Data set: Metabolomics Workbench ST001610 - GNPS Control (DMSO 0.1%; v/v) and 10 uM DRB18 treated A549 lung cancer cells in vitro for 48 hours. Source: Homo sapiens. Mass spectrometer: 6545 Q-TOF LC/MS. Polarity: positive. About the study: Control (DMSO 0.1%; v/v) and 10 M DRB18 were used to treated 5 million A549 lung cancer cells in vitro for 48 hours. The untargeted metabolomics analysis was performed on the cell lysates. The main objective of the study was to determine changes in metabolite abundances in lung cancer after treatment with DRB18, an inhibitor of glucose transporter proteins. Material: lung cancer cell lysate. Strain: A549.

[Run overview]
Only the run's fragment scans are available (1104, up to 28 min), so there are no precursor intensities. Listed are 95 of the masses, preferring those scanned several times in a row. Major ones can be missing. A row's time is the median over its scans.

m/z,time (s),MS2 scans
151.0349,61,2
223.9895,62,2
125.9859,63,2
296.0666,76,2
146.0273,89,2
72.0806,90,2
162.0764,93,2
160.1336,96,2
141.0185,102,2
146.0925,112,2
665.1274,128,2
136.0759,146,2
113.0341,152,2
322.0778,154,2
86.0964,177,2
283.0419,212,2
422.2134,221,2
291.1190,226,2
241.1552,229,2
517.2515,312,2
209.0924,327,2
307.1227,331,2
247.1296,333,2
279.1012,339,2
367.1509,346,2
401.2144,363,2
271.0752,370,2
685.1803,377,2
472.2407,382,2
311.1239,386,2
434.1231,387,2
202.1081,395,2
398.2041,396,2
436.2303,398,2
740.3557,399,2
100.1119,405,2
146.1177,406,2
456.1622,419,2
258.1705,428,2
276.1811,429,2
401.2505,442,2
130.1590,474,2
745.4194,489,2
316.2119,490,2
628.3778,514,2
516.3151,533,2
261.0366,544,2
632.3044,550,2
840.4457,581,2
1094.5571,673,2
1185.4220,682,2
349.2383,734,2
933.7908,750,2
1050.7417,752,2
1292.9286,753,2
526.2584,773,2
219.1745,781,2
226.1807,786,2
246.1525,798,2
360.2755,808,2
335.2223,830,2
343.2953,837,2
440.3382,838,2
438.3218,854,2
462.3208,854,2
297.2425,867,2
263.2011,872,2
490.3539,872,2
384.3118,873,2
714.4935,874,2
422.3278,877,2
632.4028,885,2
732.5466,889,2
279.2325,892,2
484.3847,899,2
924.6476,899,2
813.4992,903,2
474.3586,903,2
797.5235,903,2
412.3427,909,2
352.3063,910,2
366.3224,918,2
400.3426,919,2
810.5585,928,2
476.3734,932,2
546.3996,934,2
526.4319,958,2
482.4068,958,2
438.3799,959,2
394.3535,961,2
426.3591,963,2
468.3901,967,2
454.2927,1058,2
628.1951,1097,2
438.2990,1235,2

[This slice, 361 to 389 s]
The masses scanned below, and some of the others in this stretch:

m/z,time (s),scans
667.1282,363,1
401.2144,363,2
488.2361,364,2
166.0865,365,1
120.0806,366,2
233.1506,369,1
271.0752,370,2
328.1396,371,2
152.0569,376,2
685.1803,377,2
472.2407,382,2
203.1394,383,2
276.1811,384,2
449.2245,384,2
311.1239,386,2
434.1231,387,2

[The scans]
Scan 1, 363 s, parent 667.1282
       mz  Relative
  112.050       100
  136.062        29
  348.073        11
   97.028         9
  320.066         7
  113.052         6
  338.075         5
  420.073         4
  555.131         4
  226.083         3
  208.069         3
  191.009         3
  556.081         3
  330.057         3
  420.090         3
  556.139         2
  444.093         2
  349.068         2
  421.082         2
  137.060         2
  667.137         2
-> Low-mass fragments fit 136.062 C5H6N5+, 112.050 C4H6N3O+, 97.028 C5H5O2+. Formula: undetermined. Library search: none.

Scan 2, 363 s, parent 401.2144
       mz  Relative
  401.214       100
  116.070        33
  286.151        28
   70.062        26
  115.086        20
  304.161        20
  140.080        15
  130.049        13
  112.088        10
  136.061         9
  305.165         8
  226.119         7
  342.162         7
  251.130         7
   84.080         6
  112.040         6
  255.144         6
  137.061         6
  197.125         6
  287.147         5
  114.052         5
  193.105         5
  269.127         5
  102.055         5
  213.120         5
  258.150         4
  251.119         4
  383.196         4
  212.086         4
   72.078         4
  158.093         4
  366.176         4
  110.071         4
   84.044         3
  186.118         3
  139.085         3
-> Ion C16H29N6O6+, likely [M+H]+ of C16H28N6O6; structure open. Confidence 0.94. Class: Polypeptides.
Peaks: 84.044 C4H6NO+ | 102.055 C4H8NO2+ | 110.071 C5H8N3+ | 112.040 C5H6NO2+ | 112.088 C5H10N3+ | 115.086 C5H11N2O+ | 116.070 C5H10NO2+ | 158.093 C6H12N3O2+ | 197.125 C5H17N4O4+ | 212.086 C5H14N3O6+ (C11H15N3 lost) | 255.144 C11H19N4O3+ (C5H10N2O3 lost) | 269.127 C14H15N5O+• | 286.151 C11H20N5O4+ (C5H9NO2 lost) | 304.161 C11H22N5O5+ (C5H7NO lost) | 342.162 C13H22N6O5+• | 366.176 C16H24N5O5+ (H2O + NH3 lost) | 401.214 C16H29N6O6+ (precursor)

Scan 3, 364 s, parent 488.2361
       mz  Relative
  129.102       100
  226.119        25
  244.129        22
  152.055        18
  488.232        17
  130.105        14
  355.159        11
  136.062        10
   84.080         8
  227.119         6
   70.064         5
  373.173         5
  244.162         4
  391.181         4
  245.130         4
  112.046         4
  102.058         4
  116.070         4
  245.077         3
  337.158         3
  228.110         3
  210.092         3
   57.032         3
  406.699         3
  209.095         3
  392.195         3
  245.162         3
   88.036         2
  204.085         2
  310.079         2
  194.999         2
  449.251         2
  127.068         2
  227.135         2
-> Ion C20H34N5O9+, likely [M+H]+ of C20H33N5O9; structure open. Confidence 0.94. Class: Polypeptides.
Ranked candidates for C20H33N5O9 [M+H]+: 0.50 Ac-SDKP, CC(=O)NC(CO)C(=O)NC(CC(=O)O)C(=O)NC(CCCCN)C(=O)N1CCCC1C(=O)O | 0.06 NCCCCC(NC(=O)C(CC(=O)O)NC(=O)C(N)CCC(=O)O)C(=O)N1CCCC1C(=O)O (in silico) | 0.44 none of these
Peaks: 84.080 C5H10N+ | 129.102 C6H13N2O+ | 136.062 C5H6N5+ | 152.055 C4H10NO5+ | 226.119 C10H16N3O3+ | 244.129 C10H18N3O4+ | 355.159 C15H23N4O6+ (C5H11NO3 lost) | 391.181 C15H27N4O8+ (C5H7NO lost) | 488.232 C20H34N5O9+ (precursor)

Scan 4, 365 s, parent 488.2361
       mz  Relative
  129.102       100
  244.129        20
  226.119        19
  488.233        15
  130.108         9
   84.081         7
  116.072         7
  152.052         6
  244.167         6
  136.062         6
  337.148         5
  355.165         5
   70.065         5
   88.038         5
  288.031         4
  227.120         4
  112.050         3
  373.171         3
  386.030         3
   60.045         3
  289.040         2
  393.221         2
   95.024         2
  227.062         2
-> Ion C20H34N5O9+, likely [M+H]+ of C20H33N5O9; structure open. Confidence 0.93. Class: Polypeptides.
Ranked candidates for C20H33N5O9 [M+H]+: 0.50 Ac-SDKP, CC(=O)NC(CO)C(=O)NC(CC(=O)O)C(=O)NC(CCCCN)C(=O)N1CCCC1C(=O)O | 0.06 NCCCCC(NC(=O)C(CC(=O)O)NC(=O)C(N)CCC(=O)O)C(=O)N1CCCC1C(=O)O (in silico) | 0.44 none of these
Peaks: 70.065 C4H8N+ | 84.081 C5H10N+ | 129.102 C6H13N2O+ | 136.062 C5H6N5+ | 226.119 C10H16N3O3+ | 244.129 C10H18N3O4+ | 488.233 C20H34N5O9+ (precursor)

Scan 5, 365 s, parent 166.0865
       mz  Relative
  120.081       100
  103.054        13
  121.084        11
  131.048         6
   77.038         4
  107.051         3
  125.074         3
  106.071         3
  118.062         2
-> [M+H]+ of C9H11NO2; probably Phenylalanine, NC(Cc1ccccc1)C(=O)O or a near isomer. Confidence 0.73. Class: Carboxylic acids and derivatives.
Ranked candidates for C9H11NO2 [M+H]+: 0.46 Phenylalanine, NC(Cc1ccccc1)C(=O)O | 0.54 none of these
Peaks: 103.054 C8H7+ (CH5NO2 lost) | 120.081 C8H10N+ (CH2O2 lost) | 131.048 C9H7O+ (H2O + NH3 lost)

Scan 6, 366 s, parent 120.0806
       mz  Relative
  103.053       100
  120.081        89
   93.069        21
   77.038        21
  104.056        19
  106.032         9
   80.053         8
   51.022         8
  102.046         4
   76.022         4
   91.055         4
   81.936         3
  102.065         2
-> Composition C8H10N+; not identified further. Possibly formed in the source. Confidence 0.94.
Peaks: 51.022 C4H3+ (C4H7N lost) | 77.038 C6H5+ (C2H5N lost) | 93.069 C7H9+ (HCN lost) | 103.053 C8H7+ (NH3 lost) | 120.081 C8H10N+ (precursor)

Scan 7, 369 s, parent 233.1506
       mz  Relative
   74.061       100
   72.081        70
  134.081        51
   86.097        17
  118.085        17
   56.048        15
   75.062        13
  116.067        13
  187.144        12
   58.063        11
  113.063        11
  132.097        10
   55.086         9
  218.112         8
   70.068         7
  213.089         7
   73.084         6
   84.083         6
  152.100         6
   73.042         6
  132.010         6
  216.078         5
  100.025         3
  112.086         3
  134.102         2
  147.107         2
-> Neutral losses: CH2O2 to 187.144. Ranked ion formulas (unconfirmed): C10H21N2O4+ 0.63. The first would be C10H20N2O4 as [M+H]+. Under C10H21N2O4+: peaks explained: 187.144 C9H19N2O2+, 134.081 C5H12NO3+, 86.097 C5H12N+, 74.061 C3H8NO+, 72.081 C4H10N+. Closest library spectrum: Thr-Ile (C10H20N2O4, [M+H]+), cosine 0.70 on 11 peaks; too weak to name it.

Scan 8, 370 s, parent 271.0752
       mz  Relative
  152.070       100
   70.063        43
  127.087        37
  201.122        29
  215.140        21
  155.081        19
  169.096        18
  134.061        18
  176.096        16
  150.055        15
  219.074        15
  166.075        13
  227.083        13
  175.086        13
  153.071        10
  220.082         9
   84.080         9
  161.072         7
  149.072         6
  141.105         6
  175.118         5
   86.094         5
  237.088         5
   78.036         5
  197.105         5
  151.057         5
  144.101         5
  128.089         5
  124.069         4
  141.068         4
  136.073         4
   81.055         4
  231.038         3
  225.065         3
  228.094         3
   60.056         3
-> Neutral losses: CO2 to 227.083. Low-mass fragments fit 84.080 C5H10N+. Formula: undetermined. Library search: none.

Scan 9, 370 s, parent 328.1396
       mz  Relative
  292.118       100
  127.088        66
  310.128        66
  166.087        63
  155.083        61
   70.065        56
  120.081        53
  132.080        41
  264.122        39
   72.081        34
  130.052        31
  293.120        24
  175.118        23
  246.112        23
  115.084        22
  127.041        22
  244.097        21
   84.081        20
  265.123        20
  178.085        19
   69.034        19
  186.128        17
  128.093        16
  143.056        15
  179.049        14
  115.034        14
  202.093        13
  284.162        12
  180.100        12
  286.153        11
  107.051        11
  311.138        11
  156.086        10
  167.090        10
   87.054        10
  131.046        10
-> Composition C15H22NO7+; not identified further. Confidence 0.96.
Peaks: 69.034 C4H5O+ | 70.065 C4H8N+ | 72.081 C4H10N+ | 84.081 C5H10N+ | 120.081 C8H10N+ | 127.041 C9H5N+• | 132.080 C9H10N+ (C6H12O7 lost) | 178.085 C10H12NO2+ (C5H10O5 lost) | 179.049 C13H7O+ | 244.097 C14H14NO3+ | 246.112 C14H16NO3+ | 264.122 C14H18NO4+ (CH2O2 + H2O lost) | 292.118 C15H18NO5+ (2 H2O lost) | 310.128 C15H20NO6+ (H2O lost)

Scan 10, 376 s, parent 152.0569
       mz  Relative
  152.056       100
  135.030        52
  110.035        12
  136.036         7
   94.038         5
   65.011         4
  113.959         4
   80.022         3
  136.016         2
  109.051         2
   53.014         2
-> Composition C5H6N5O+; not identified further. Confidence 1.00.
Peaks: 110.035 C4H4N3O+ (CH2N2 lost) | 135.030 C5H3N4O+ (NH3 lost) | 152.056 C5H6N5O+ (precursor)

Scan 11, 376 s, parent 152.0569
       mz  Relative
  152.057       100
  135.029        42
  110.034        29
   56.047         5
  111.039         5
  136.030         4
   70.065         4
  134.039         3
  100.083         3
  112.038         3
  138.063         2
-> Composition C5H6N5O+; not identified further. Confidence 1.00. Class: Imidazopyrimidines.
Peaks: 110.034 C4H4N3O+ (CH2N2 lost) | 135.029 C5H3N4O+ (NH3 lost) | 152.057 C5H6N5O+ (precursor)

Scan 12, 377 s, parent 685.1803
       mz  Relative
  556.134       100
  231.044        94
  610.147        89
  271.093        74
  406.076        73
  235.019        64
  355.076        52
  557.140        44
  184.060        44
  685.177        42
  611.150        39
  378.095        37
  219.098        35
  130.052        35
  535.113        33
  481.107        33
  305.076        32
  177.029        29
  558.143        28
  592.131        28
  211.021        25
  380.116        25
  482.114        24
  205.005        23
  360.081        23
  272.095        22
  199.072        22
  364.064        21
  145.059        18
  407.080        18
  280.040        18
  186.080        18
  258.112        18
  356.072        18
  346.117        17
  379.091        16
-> Neutral losses: C2H5NO2 to 610.147, C5H7NO3 to 556.134. Formula: undetermined. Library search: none.

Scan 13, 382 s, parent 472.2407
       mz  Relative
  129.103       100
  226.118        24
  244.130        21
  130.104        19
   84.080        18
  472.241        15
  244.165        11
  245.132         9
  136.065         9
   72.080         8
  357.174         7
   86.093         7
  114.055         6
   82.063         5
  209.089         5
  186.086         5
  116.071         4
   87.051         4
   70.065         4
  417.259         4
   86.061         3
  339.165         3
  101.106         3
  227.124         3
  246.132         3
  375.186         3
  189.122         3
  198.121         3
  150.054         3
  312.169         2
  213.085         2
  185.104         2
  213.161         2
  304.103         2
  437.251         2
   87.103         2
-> [M+H]+ of C20H33N5O8; a weak lead is CC(=O)NC(C)C(=O)NC(CC(=O)O)C(=O)NC(CCCCN)C(=O)N1CCCC1C(=O)O or something close to it. Confidence 0.51. Class: Carboxylic acids and derivatives.
Peaks: 72.080 C4H10N+ | 84.080 C5H10N+ | 114.055 C5H8NO2+ | 116.071 C5H10NO2+ | 129.103 C6H13N2O+ | 186.086 C7H12N3O3+ | 209.089 C5H13N4O5+ | 226.118 C10H16N3O3+ | 244.130 C10H18N3O4+ | 244.165 C11H22N3O3+ | 472.241 C20H34N5O8+ (precursor)

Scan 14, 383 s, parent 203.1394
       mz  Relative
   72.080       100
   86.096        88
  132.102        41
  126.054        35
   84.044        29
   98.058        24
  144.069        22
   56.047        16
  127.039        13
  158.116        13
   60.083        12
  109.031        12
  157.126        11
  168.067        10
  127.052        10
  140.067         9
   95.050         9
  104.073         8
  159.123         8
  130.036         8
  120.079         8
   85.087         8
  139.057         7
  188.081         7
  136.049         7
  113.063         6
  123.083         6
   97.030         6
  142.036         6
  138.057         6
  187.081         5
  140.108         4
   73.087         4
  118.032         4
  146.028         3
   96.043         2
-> Ion C9H19N2O3+, likely [M+H]+ of C9H18N2O3; structure open. Confidence 0.77. Class: Carboxylic acids and derivatives.
Ranked candidates for C9H18N2O3 [M+H]+: 0.15 Ala-Ile, CCC(C)C(NC(=O)C(C)N)C(=O)O | 0.05 Ala-Leu, CC(C)CC(NC(=O)C(C)N)C(=O)O | 0.04 Leu-ala, CC(C)CC(N)C(=O)NC(C)C(=O)O | 0.76 none of these
Peaks: 72.080 C4H10N+ (C5H9NO3 lost) | 84.044 C4H6NO+ (C5H13NO2 lost) | 86.096 C5H12N+ (C4H7NO3 lost) | 95.050 C6H7O+ | 126.054 C6H8NO2+ | 132.102 C6H14NO2+ (C3H5NO lost) | 158.116 C8H16NO2+ (CH3NO lost)

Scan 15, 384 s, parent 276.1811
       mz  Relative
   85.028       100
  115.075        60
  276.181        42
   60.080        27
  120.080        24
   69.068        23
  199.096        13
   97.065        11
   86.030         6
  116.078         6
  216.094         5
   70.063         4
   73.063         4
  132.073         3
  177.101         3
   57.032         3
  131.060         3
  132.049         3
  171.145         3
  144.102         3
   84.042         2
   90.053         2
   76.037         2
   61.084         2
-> Lipid: CAR 6:0;O (C13H25NO5, [M+H]+).
Peaks: 60.080 C3H10N+ | 85.028 C4H5O2+ (C9H21NO3 lost) | 97.065 C6H9O+ (C7H17NO4 lost) | 115.075 C6H11O2+ (C7H15NO3 lost) | 120.080 C8H10N+ | 199.096 C10H15O4+ | 276.181 C13H26NO5+ (precursor)

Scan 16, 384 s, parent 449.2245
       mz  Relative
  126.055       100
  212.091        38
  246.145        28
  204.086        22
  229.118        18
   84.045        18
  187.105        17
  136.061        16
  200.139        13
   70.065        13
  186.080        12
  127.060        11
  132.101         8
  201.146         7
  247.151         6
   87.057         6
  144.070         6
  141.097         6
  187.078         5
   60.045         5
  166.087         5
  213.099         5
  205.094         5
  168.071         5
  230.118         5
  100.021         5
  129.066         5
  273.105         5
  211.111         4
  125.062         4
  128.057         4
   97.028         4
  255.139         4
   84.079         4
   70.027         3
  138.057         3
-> Ion C18H33N4O9+, likely [M+H]+ of C18H32N4O9; structure open. Confidence 0.94.
Ranked candidates for C18H32N4O9 [M+H]+: 0.10 CC(=O)NC1C(NC(=O)CC(N)C(=O)NC(CC(C)C)C(=O)O)OC(CO)C(O)C1O (in silico) | 0.03 CCC(C)C(NC(=O)C(N)CC(=O)NC1OC(CO)C(O)C(O)C1NC(C)=O)C(=O)O (in silico) | 0.87 none of these
Peaks: 60.045 C2H6NO+ | 70.065 C4H8N+ | 84.045 C4H6NO+ | 97.028 C5H5O2+ | 126.055 C6H8NO2+ | 129.066 C5H9N2O2+ | 132.101 C6H14NO2+ | 136.061 C4H10NO4+ | 200.139 C9H18N3O2+ | 204.086 C8H14NO5+ | 211.111 C15H15O+ | 212.091 C10H14NO4+ | 213.099 C8H13N4O3+ | 229.118 C10H17N2O4+ | 230.118 C14H16NO2+ | 246.145 C10H20N3O4+ | 273.105 C6H17N4O8+ (C12H16O lost)

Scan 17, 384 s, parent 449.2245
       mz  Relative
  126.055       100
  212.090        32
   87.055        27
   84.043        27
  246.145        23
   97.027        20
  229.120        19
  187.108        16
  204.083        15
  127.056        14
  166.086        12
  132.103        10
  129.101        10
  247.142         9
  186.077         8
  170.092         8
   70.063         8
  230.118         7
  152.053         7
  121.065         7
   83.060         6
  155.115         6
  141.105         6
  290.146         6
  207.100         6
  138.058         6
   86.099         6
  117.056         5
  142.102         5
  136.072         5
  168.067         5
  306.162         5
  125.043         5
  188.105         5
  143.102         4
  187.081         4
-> Ion C18H33N4O9+, likely [M+H]+ of C18H32N4O9; structure open. Confidence 0.94.
Ranked candidates for C18H32N4O9 [M+H]+: 0.10 CC(=O)NC1C(NC(=O)CC(N)C(=O)NC(CC(C)C)C(=O)O)OC(CO)C(O)C1O (in silico) | 0.03 CCC(C)C(NC(=O)C(N)CC(=O)NC1OC(CO)C(O)C(O)C1NC(C)=O)C(=O)O (in silico) | 0.87 none of these
Peaks: 83.060 C4H7N2+ | 84.043 C4H6NO+ | 87.055 C3H7N2O+ | 97.027 C3H3N3O+• | 121.065 C8H9O+ | 126.055 C6H8NO2+ | 136.072 C3H10N3O3+ | 166.086 C9H12NO2+ | 170.092 C7H12N3O2+ | 187.081 C6H11N4O3+ | 187.108 C8H15N2O3+ | 212.090 C8H12N4O3+• | 229.120 C13H15N3O+• | 230.118 C14H16NO2+ | 246.145 C10H20N3O4+

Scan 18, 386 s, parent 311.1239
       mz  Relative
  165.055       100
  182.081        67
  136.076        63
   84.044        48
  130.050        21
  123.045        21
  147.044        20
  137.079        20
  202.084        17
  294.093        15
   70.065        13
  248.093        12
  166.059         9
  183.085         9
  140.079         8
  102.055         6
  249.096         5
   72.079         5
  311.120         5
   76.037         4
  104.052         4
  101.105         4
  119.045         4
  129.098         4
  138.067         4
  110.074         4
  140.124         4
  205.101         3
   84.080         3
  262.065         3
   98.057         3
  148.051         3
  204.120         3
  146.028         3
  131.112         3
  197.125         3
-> C14H18N2O6, [M+H]+: Glutamyltyrosine or an isomer (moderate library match). NC(CCC(O)=NC(Cc1ccc(O)cc1)C(=O)O)C(=O)O. Belongs to Organic acids and derivatives / Carboxylic acids and derivatives.
Peaks: 84.044 C4H6NO+ | 102.055 C4H8NO2+ | 119.045 C3H7N2O3+ (C11H12O3 lost) | 123.045 C7H7O2+ (C7H12N2O4 lost) | 130.050 C5H8NO3+ (C9H11NO3 lost) | 136.076 C8H10NO+ (C6H9NO5 lost) | 147.044 C9H7O2+ (C5H12N2O4 lost) | 165.055 C9H9O3+ (C5H10N2O3 lost) | 182.081 C9H12NO3+ (C5H7NO3 lost) | 311.120 C14H19N2O6+ (precursor)

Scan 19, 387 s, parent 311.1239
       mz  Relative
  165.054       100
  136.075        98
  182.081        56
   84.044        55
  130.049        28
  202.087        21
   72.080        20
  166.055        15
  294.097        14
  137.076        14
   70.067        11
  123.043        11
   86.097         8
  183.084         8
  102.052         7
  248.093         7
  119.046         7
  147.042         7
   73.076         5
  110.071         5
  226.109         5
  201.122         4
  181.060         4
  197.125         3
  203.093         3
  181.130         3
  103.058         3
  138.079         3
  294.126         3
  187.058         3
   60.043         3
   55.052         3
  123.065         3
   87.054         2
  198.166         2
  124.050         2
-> Best ion formula, uncertain: C12H20N2NaO6+. The call may need more than this one scan. Confidence 0.57.
Ranked candidates for C12H20N2O6 [M+Na]+: 0.10 CC(=O)NC(CCC(=O)NC(C(=O)O)C(C)C)C(=O)O (in silico) | 0.05 CCCC(NC(=O)CCC(NC(C)=O)C(=O)O)C(=O)O | 0.85 none of these
Peaks: 72.080 C4H10N+ | 73.076 C3H9N2+ | 84.044 C4H6NO+ | 86.097 C5H12N+ | 119.046 C6H8NaO+ (C6H12N2O5 lost) | 136.075 C8H10NO+ (C4H10NNaO5 lost) | 147.042 C7H8NaO2+ (C5H12N2O4 lost) | 165.054 C9H9O3+ | 182.081 C9H12NO3+ (C3H8NNaO3 lost)

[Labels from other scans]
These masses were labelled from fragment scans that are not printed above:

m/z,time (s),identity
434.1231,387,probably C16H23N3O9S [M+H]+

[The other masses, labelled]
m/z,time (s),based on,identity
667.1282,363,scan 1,not assigned
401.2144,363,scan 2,probably C16H28N6O6 [M+H]+
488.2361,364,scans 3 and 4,probably C20H33N5O9 [M+H]+
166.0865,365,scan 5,"likely Phenylalanine or an isomer, C9H11NO2 [M+H]+"
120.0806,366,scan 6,probably C8H10N+
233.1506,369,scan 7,not assigned
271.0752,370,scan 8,not assigned
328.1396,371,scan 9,C15H22NO7+
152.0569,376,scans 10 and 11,C5H6N5O+
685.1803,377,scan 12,not assigned
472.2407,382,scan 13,"tentatively CC(=O)NC(C)C(=O)NC(CC(=O)O)C(=O)NC(CCCCN)C(=O)N1CCCC1C(=O)O or an isomer, C20H33N5O8 [M+H]+"
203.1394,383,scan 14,probably C9H18N2O3 [M+H]+
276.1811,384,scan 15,"CAR 6:0;O, C13H25NO5 [M+H]+"
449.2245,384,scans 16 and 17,probably C18H32N4O9 [M+H]+
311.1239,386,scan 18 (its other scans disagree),"tentatively Glutamyltyrosine or an isomer, C14H18N2O6 [M+H]+"